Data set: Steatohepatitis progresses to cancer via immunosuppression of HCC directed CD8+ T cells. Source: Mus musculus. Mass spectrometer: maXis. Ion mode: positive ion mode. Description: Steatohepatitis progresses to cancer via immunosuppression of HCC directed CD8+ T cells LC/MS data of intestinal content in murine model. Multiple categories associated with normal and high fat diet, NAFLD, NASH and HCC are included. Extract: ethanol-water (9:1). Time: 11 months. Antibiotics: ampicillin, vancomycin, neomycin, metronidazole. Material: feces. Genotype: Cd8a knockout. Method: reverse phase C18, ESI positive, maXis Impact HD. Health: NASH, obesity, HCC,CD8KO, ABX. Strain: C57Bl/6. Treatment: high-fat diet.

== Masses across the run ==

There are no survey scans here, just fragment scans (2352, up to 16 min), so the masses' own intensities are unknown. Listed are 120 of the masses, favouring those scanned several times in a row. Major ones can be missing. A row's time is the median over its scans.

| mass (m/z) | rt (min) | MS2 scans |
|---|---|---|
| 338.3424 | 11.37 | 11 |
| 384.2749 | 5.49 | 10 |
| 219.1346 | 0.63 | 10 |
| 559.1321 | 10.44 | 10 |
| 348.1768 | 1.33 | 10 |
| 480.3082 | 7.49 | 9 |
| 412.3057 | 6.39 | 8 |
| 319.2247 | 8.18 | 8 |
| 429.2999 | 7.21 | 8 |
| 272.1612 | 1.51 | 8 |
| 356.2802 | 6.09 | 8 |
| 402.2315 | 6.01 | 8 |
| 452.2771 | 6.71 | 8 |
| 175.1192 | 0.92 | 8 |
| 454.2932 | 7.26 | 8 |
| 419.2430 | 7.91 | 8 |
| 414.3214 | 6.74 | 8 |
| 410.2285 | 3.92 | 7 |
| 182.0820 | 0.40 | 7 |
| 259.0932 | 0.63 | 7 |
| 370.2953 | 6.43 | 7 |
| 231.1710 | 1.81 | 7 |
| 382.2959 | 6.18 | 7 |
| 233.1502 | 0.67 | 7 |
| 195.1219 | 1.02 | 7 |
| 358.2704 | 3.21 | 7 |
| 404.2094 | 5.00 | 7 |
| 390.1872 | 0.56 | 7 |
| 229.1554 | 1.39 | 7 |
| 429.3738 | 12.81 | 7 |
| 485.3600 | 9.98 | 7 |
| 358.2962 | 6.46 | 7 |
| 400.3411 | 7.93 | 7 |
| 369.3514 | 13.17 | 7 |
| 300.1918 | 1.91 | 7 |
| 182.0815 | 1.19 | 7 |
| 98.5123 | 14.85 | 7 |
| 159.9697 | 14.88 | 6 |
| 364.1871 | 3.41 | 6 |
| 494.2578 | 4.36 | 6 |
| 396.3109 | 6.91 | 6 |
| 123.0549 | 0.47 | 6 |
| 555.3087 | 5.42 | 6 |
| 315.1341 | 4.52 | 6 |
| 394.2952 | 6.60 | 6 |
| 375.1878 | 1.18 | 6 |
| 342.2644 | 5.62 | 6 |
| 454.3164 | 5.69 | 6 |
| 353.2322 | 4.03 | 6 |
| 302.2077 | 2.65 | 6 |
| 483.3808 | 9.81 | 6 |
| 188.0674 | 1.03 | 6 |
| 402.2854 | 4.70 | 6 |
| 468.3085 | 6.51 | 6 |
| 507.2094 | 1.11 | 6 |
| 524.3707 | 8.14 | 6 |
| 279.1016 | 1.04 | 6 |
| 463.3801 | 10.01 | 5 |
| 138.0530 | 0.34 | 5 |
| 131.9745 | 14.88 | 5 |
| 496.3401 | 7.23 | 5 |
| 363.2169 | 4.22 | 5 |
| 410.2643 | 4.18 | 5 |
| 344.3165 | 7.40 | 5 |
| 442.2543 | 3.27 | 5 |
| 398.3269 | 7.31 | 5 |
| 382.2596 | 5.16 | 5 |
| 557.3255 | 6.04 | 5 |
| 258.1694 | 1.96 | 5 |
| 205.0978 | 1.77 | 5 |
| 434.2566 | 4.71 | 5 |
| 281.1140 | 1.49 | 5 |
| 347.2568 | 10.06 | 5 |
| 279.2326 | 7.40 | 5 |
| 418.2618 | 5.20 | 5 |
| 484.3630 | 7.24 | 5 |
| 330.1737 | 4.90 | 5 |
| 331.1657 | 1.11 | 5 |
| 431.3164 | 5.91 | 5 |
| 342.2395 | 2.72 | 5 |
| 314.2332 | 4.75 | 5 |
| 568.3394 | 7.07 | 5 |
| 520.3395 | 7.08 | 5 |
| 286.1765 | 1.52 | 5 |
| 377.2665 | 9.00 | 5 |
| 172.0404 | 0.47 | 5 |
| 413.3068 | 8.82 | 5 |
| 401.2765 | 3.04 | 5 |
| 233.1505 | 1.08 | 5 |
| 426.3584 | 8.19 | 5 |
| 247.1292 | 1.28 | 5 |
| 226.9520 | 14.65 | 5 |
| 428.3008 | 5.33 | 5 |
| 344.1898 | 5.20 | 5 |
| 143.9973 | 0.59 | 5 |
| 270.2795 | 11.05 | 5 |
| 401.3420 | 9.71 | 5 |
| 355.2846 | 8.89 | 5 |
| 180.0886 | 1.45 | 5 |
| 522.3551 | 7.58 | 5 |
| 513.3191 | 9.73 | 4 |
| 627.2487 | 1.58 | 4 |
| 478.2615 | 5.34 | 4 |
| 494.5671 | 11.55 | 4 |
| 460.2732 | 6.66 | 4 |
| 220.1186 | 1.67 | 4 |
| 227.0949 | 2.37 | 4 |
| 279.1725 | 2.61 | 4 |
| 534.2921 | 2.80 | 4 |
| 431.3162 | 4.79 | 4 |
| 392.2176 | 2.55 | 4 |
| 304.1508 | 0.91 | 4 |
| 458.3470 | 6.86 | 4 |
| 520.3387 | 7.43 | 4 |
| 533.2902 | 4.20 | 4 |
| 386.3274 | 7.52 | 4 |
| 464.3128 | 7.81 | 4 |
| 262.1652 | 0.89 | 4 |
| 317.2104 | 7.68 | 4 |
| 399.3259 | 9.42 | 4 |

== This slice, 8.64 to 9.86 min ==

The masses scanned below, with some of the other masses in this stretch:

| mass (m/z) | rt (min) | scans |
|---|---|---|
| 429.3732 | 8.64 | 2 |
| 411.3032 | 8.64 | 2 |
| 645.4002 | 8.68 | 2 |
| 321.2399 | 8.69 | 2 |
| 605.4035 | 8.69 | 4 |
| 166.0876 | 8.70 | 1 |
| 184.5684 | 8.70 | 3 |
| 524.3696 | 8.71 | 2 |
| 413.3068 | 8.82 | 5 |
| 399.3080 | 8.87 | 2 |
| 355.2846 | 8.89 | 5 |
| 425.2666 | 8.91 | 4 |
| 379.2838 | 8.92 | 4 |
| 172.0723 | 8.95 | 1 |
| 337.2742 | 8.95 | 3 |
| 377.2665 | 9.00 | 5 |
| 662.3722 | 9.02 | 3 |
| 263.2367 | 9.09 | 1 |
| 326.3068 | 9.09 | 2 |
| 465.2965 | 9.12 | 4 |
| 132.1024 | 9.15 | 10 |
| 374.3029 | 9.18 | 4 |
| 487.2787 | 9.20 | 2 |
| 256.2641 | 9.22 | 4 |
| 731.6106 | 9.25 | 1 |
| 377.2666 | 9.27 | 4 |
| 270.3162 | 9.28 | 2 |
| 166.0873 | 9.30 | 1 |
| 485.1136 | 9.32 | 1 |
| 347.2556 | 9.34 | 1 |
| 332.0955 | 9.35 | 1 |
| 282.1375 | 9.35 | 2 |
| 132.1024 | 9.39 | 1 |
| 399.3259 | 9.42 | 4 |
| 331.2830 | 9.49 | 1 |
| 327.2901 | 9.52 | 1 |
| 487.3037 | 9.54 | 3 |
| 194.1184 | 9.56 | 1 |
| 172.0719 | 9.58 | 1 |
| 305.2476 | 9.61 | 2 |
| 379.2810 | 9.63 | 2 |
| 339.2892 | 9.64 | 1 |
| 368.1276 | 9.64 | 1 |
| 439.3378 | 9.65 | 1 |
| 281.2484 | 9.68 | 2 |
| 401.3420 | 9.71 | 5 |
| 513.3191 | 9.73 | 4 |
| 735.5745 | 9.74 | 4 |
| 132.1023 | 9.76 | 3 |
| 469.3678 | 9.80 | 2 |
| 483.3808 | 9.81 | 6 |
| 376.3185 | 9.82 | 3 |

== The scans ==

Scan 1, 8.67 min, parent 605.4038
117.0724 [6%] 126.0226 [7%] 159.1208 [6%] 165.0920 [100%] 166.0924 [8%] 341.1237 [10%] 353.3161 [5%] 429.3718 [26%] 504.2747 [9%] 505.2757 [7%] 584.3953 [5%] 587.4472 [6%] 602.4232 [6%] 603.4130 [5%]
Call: Ion formula probably C35H57O8+. Confidence 0.64.
Peak formulas, by exact mass: 505.2757: C28H41O8+; 429.3718: C29H49O2+; 341.1237: C16H21O8+; 165.0920: C10H13O2+

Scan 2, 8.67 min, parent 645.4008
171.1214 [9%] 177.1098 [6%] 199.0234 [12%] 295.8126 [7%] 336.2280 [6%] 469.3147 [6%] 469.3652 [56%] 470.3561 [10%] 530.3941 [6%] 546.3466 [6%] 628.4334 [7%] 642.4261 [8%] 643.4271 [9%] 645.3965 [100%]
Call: Ion formula probably C35H58NaO9+. This scan alone may not settle the call. Confidence 0.78.
Peak formulas, by exact mass: 645.3965: C35H58NaO9+ precursor; 469.3652: C29H50NaO3+

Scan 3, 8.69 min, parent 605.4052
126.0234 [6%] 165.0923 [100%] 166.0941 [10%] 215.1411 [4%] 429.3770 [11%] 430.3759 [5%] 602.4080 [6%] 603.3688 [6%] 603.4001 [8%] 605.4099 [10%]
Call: Ion formula probably C35H57O8+. Confidence 0.60.
Peak formulas, by exact mass: 605.4099: C35H57O8+ precursor; 429.3770: C29H49O2+; 215.1411: C15H19O+; 165.0923: C10H13O2+

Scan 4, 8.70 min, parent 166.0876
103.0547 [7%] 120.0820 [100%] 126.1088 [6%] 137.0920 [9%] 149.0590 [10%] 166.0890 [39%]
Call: Losses from the precursor: CH2O2 to 120.0820. Small ions: 103.0547 C8H7+. Tentative formulas, best first: C9H12NO2+ 0.48.

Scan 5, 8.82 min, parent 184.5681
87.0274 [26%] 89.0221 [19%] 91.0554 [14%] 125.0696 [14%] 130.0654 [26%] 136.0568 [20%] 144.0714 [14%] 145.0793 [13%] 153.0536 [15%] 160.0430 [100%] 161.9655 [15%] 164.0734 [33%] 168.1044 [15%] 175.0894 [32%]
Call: No confident match or formula.

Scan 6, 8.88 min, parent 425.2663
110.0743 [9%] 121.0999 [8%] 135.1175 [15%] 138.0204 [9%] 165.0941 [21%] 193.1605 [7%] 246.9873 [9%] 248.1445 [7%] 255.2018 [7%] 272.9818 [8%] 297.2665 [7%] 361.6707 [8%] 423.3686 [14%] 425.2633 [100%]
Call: Ion formula probably C20H42O7P+. This scan alone may not settle the call.

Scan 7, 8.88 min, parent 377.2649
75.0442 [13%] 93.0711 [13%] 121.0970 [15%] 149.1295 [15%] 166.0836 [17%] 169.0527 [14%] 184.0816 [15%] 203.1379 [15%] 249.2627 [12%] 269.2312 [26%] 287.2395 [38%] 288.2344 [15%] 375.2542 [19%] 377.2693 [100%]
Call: Ion formula probably C21H38NaO4+. Another ion of the same compound would help confirm this.

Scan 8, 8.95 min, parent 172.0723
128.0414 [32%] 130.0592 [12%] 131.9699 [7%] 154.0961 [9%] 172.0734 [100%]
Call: Ion formula probably C6H10N3O3+.

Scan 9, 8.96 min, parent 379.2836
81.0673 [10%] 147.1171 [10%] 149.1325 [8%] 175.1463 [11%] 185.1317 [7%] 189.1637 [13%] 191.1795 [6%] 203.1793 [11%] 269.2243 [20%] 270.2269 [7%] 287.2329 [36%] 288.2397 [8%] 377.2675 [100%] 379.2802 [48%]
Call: Composition C23H39O4+; not identified further.

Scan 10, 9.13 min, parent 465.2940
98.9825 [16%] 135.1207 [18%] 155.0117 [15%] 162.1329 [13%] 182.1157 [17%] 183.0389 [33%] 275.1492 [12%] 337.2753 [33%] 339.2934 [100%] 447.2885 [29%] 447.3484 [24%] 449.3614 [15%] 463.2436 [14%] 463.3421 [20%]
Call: Ion formula probably C23H46O7P+. This scan alone may not settle the call. Some main peaks are unassigned, so the spectrum may be mixed.

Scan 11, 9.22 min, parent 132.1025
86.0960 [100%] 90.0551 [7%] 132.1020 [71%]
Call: C6H14NO2+; most likely C6H13NO2 as [M+H]+. No structure assigned. Confidence 0.99. Class: Carboxylic acids and derivatives.
Peak formulas, by exact mass: 132.1020: C6H14NO2+ precursor; 90.0551: C3H8NO2+ (loss of C3H6); 86.0960: C5H12N+ (loss of CH2O2)
Structure candidates for C6H13NO2 [M+H]+, most likely first: 2-(propylamino)propanoic acid, CCCNC(C)C(=O)O 7%; Leucine, CC(C)CC(N)C(=O)O 7%; not listed 86%

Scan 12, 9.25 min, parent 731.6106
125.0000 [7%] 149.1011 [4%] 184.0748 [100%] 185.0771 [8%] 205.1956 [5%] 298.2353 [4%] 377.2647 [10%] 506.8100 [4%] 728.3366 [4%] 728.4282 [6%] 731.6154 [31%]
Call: Ion formula probably C41H84N2O6P+. Confidence 0.75. Class: Sphingolipids.
Peak formulas, by exact mass: 298.2353: C17H32NO3+; 205.1956: C15H25+; 125.0000: C2H6O4P+

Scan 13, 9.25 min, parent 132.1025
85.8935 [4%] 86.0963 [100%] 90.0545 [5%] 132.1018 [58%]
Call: C6H14NO2+; most likely C6H13NO2 as [M+H]+. No structure assigned. Confidence 0.99. Class: Carboxylic acids and derivatives.
Peak formulas, by exact mass: 132.1018: C6H14NO2+ precursor; 90.0545: C3H8NO2+ (loss of C3H6); 86.0963: C5H12N+ (loss of CH2O2)
Structure candidates for C6H13NO2 [M+H]+, most likely first: Leucine, CC(C)CC(N)C(=O)O 50%; 2-(propylamino)propanoic acid, CCCNC(C)C(=O)O 4%; 2-(propan-2-ylamino)propanoic acid, CC(C)NC(C)C(=O)O 4%; not listed 42%

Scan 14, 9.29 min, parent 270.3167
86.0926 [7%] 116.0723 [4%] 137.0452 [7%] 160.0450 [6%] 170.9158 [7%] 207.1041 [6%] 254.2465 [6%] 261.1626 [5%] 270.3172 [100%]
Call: Ion formula probably C18H40N+. This scan alone may not settle the call.

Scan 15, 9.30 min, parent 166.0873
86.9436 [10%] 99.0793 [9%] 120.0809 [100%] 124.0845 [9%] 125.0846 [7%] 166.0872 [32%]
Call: C9H12NO2+; most likely C9H11NO2 as [M+H]+. No structure assigned. Confidence 0.97.
Peak formulas, by exact mass: 166.0872: C9H12NO2+ precursor; 120.0809: C8H10N+ (loss of CH2O2); 99.0793: C6H11O+ (loss of C3HNO)
Structure candidates for C9H11NO2 [M+H]+, most likely first: Phenylalanine, NC(Cc1ccccc1)C(=O)O 37%; not listed 63%

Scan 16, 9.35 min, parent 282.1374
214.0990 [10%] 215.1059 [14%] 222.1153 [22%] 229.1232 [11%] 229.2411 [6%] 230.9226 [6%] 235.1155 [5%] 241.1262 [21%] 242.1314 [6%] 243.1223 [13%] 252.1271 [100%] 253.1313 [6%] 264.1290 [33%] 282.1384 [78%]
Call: Losses from the precursor: CH2O to 252.1271, C2H4O2 to 222.1153.

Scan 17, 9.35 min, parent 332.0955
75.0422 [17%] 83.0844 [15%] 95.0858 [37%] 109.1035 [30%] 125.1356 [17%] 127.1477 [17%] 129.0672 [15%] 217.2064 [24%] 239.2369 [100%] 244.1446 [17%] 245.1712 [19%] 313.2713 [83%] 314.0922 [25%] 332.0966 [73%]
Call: Ion formula probably C11H19NNaO9+. Another ion of the same compound would help confirm this. Some main peaks are unassigned, so the spectrum may be mixed.

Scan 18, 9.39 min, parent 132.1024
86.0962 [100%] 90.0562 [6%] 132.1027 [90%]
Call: C6H14NO2+; most likely C6H13NO2 as [M+H]+. No structure assigned. Confidence 0.99. Class: Carboxylic acids and derivatives.
Peak formulas, by exact mass: 132.1027: C6H14NO2+ precursor; 90.0562: C3H8NO2+ (loss of C3H6); 86.0962: C5H12N+ (loss of CH2O2)
Structure candidates for C6H13NO2 [M+H]+, most likely first: 2-(propylamino)propanoic acid, CCCNC(C)C(=O)O 7%; Leucine, CC(C)CC(N)C(=O)O 7%; not listed 86%

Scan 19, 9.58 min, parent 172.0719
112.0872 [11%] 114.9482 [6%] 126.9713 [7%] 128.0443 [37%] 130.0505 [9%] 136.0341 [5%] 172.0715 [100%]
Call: Tentatively Metronidazole, Cc1ncc([N+](=O)[O-])n1CCO (C6H9N3O3, [M+H]+). Confidence 0.69. Class: Azoles.
Peak formulas, by exact mass: 172.0715: C6H10N3O3+ precursor; 128.0443: C4H6N3O2+ (loss of C2H4O)
Structure candidates for C6H9N3O3 [M+H]+, most likely first: Metronidazole, Cc1ncc([N+](=O)[O-])n1CCO 69%; 2-(2-methyl-4-nitroimidazol-1-yl)ethanol, Cc1nc([N+](=O)[O-])cn1CCO 4%; not listed 27%

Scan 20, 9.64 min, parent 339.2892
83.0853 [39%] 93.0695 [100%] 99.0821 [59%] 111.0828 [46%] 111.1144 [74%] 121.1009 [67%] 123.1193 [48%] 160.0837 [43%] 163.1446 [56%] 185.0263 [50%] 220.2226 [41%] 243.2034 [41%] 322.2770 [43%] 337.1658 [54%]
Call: Small ions: 99.0821 C6H11O+, 83.0853 C6H11+.

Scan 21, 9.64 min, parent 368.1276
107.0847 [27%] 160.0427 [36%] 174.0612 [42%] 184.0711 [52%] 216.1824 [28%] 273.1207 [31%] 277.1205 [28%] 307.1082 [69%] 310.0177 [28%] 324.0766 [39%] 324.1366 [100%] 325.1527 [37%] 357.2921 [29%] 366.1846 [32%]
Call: Losses from the precursor: CO2 to 324.1366.

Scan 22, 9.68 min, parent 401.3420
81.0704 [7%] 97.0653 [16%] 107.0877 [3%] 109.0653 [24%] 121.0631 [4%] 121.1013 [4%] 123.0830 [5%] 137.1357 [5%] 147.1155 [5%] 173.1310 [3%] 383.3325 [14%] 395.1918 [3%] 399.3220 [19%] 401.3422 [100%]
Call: Composition C27H45O2+; not identified further. Confidence 0.93. Class: Steroids and steroid derivatives.
Peak formulas, by exact mass: 401.3422: C27H45O2+ precursor; 383.3325: C27H43O+ (loss of H2O); 173.1310: C13H17+; 147.1155: C11H15+; 121.1013: C9H13+; 121.0631: C8H9O+; 109.0653: C7H9O+; 97.0653: C6H9O+; 81.0704: C6H9+

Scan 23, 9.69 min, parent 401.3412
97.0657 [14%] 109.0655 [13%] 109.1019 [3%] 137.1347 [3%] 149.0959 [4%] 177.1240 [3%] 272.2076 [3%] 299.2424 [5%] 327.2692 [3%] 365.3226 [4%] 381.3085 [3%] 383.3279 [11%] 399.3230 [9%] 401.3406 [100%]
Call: Composition C27H45O2+; not identified further. Confidence 0.98. Class: Steroids and steroid derivatives.
Peak formulas, by exact mass: 401.3406: C27H45O2+ precursor; 383.3279: C27H43O+ (loss of H2O); 365.3226: C27H41+ (loss of 2 H2O); 327.2692: C23H35O+ (loss of C4H10O); 149.0959: C10H13O+; 109.1019: C8H13+; 109.0655: C7H9O+; 97.0657: C6H9O+
Structure candidates for C27H44O2 [M+H]+, most likely first: alfacalcidol, C=C1C(=CC=C2CCCC3(C)C2CCC3C(C)CCCC(C)C)CC(O)CC1O 22%; CC(C)CCCC(C)C1(O)CCC2C3CCC4=CC(=O)CCC4(C)C3CCC21C 11%; 7-alpha-hydroxy-4-cholesten-3-one, CC(C)CCCC(C)C1CCC2C3C(O)CC4=CC(=O)CCC4(C)C3CCC12C 5%; CC(C)CCCC(C)C1CCC2C3CC(O)C4=CC(=O)CCC4(C)C3CCC12C 4%; not listed 58%

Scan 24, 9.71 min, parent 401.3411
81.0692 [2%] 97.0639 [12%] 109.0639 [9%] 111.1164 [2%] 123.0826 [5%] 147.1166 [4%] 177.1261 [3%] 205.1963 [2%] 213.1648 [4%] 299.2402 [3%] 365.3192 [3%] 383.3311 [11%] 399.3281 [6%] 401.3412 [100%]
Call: C27H45O2+; most likely C27H44O2 as [M+H]+. No structure assigned. Confidence 0.98. Class: Steroids and steroid derivatives.
Peak formulas, by exact mass: 401.3412: C27H45O2+ precursor; 383.3311: C27H43O+ (loss of H2O); 365.3192: C27H41+ (loss of 2 H2O); 213.1648: C16H21+; 205.1963: C15H25+; 177.1261: C12H17O+; 147.1166: C11H15+; 111.1164: C8H15+; 109.0639: C7H9O+; 97.0639: C6H9O+; 81.0692: C6H9+
Structure candidates for C27H44O2 [M+H]+, most likely first: CC(C)CC(O)CC(C)C1CCC2C3CCC4=CC(=O)CCC4(C)C3CCC12C 7%; 7-alpha-hydroxy-4-cholesten-3-one, CC(C)CCCC(C)C1CCC2C3C(O)CC4=CC(=O)CCC4(C)C3CCC12C 4%; CC(C)CCC(O)C(C)C1CCC2C3CCC4=CC(=O)CCC4(C)C3CCC12C 4%; CC(C)CCCC(C)C1(O)CCC2C3CCC4=CC(=O)CCC4(C)C3CCC21C 4%; not listed 81%

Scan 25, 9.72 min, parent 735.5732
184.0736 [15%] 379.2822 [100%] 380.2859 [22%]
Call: Composition C42H80NaO8+; not identified further. Confidence 0.95. Class: Glycerolipids.

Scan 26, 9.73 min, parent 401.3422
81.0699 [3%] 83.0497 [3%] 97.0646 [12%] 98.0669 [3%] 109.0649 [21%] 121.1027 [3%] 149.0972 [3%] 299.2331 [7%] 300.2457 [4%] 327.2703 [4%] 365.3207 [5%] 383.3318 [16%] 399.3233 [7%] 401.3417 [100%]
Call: Composition C27H45O2+; not identified further. Confidence 0.96. Class: Steroids and steroid derivatives.
Peak formulas, by exact mass: 401.3417: C27H45O2+ precursor; 383.3318: C27H43O+ (loss of H2O); 365.3207: C27H41+ (loss of 2 H2O); 327.2703: C23H35O+ (loss of C4H10O); 149.0972: C10H13O+; 121.1027: C9H13+; 109.0649: C7H9O+; 97.0646: C6H9O+; 83.0497: C5H7O+; 81.0699: C6H9+

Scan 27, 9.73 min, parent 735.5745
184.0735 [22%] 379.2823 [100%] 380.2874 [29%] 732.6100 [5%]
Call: Composition C42H80NaO8+; not identified further. Confidence 0.95. Class: Glycerolipids.

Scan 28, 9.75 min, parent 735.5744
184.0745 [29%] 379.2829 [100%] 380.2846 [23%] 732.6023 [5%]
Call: Composition C42H80NaO8+; not identified further. Confidence 0.95. Class: Glycerolipids.

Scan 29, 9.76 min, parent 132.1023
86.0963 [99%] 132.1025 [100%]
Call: C6H14NO2+; most likely C6H13NO2 as [M+H]+. No structure assigned. Confidence 0.99. Class: Carboxylic acids and derivatives.
Peak formulas, by exact mass: 132.1025: C6H14NO2+ precursor; 86.0963: C5H12N+ (loss of CH2O2)
Structure candidates for C6H13NO2 [M+H]+, most likely first: 2-(propylamino)propanoic acid, CCCNC(C)C(=O)O 7%; Leucine, CC(C)CC(N)C(=O)O 7%; not listed 86%

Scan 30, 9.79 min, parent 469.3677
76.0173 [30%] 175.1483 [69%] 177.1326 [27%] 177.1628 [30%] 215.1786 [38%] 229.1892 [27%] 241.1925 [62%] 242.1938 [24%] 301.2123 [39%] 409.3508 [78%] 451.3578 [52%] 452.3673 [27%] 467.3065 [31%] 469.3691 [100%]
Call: Ion formula probably C31H49O3+. Confidence 0.68.
Peak formulas, by exact mass: 469.3691: C31H49O3+ precursor; 451.3578: C31H47O2+ (loss of H2O); 409.3508: C29H45O+ (loss of C2H4O2); 241.1925: C18H25+; 215.1786: C16H23+; 177.1628: C13H21+; 175.1483: C13H19+

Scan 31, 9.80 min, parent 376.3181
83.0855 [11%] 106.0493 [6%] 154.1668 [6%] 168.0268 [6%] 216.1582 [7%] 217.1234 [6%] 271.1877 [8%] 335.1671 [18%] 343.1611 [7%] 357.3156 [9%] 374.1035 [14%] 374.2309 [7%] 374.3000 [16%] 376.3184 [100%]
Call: Small ions: 106.0493 C3H8NO3+, 83.0855 C6H11+.

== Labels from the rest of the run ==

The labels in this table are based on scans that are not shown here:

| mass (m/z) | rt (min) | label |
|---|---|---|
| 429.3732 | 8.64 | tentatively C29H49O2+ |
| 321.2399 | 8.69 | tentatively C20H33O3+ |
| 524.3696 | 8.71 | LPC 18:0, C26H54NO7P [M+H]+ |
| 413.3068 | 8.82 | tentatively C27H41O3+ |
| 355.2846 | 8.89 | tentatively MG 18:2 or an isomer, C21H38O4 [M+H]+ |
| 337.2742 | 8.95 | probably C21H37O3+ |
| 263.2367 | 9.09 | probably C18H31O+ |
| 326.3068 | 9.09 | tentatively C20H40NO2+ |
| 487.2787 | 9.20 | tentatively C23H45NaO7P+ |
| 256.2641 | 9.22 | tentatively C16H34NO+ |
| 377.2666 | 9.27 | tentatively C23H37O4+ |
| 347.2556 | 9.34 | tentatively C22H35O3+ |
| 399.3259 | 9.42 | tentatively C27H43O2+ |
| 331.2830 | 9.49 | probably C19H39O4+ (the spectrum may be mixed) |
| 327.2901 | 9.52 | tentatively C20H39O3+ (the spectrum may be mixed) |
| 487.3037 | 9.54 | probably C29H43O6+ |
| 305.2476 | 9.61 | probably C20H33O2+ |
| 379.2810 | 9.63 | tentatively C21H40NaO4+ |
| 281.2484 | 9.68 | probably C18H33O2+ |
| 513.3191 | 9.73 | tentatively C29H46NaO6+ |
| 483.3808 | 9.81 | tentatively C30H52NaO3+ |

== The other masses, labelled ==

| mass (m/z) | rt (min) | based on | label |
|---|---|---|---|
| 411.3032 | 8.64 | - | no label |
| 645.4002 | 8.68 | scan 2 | tentatively C35H58NaO9+ |
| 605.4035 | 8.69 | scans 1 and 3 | tentatively C35H57O8+ |
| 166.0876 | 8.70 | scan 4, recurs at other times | no label (perhaps background, or a peak's tail) |
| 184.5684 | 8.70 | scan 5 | no label |
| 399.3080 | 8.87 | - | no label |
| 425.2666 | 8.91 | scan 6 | tentatively C20H42O7P+ |
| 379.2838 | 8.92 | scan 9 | probably C23H39O4+ |
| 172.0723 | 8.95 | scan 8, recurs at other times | tentatively C6H10N3O3+ (perhaps background, or a peak's tail) |
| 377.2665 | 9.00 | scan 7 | tentatively C21H38NaO4+ |
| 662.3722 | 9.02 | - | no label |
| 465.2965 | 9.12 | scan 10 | tentatively C23H46O7P+ (the spectrum may be mixed) |
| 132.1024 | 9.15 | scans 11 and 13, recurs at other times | probably C6H13NO2 [M+H]+ (perhaps background, or a peak's tail) |
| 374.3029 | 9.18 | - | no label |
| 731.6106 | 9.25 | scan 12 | tentatively C41H84N2O6P+ |
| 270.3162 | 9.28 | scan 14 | tentatively C18H40N+ |
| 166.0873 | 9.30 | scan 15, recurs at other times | probably C9H11NO2 [M+H]+ (perhaps background, or a peak's tail) |
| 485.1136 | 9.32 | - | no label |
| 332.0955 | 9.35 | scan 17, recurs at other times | tentatively C11H19NNaO9+ (the spectrum may be mixed) (perhaps background, or a peak's tail) |
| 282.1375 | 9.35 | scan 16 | no label |
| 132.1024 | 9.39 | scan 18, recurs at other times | probably C6H13NO2 [M+H]+ (perhaps background, or a peak's tail) |
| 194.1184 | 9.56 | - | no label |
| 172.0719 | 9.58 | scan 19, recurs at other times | tentatively Metronidazole, C6H9N3O3 [M+H]+ (perhaps background, or a peak's tail) |
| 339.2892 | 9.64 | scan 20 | no label |
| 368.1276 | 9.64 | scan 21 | no label |
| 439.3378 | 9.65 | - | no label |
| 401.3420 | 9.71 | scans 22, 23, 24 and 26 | probably C27H44O2 [M+H]+ |
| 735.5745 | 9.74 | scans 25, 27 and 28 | C42H80NaO8+ |
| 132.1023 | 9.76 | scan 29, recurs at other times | probably C6H13NO2 [M+H]+ (perhaps background, or a peak's tail) |
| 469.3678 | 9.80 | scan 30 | tentatively C31H49O3+ |
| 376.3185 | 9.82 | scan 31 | no label |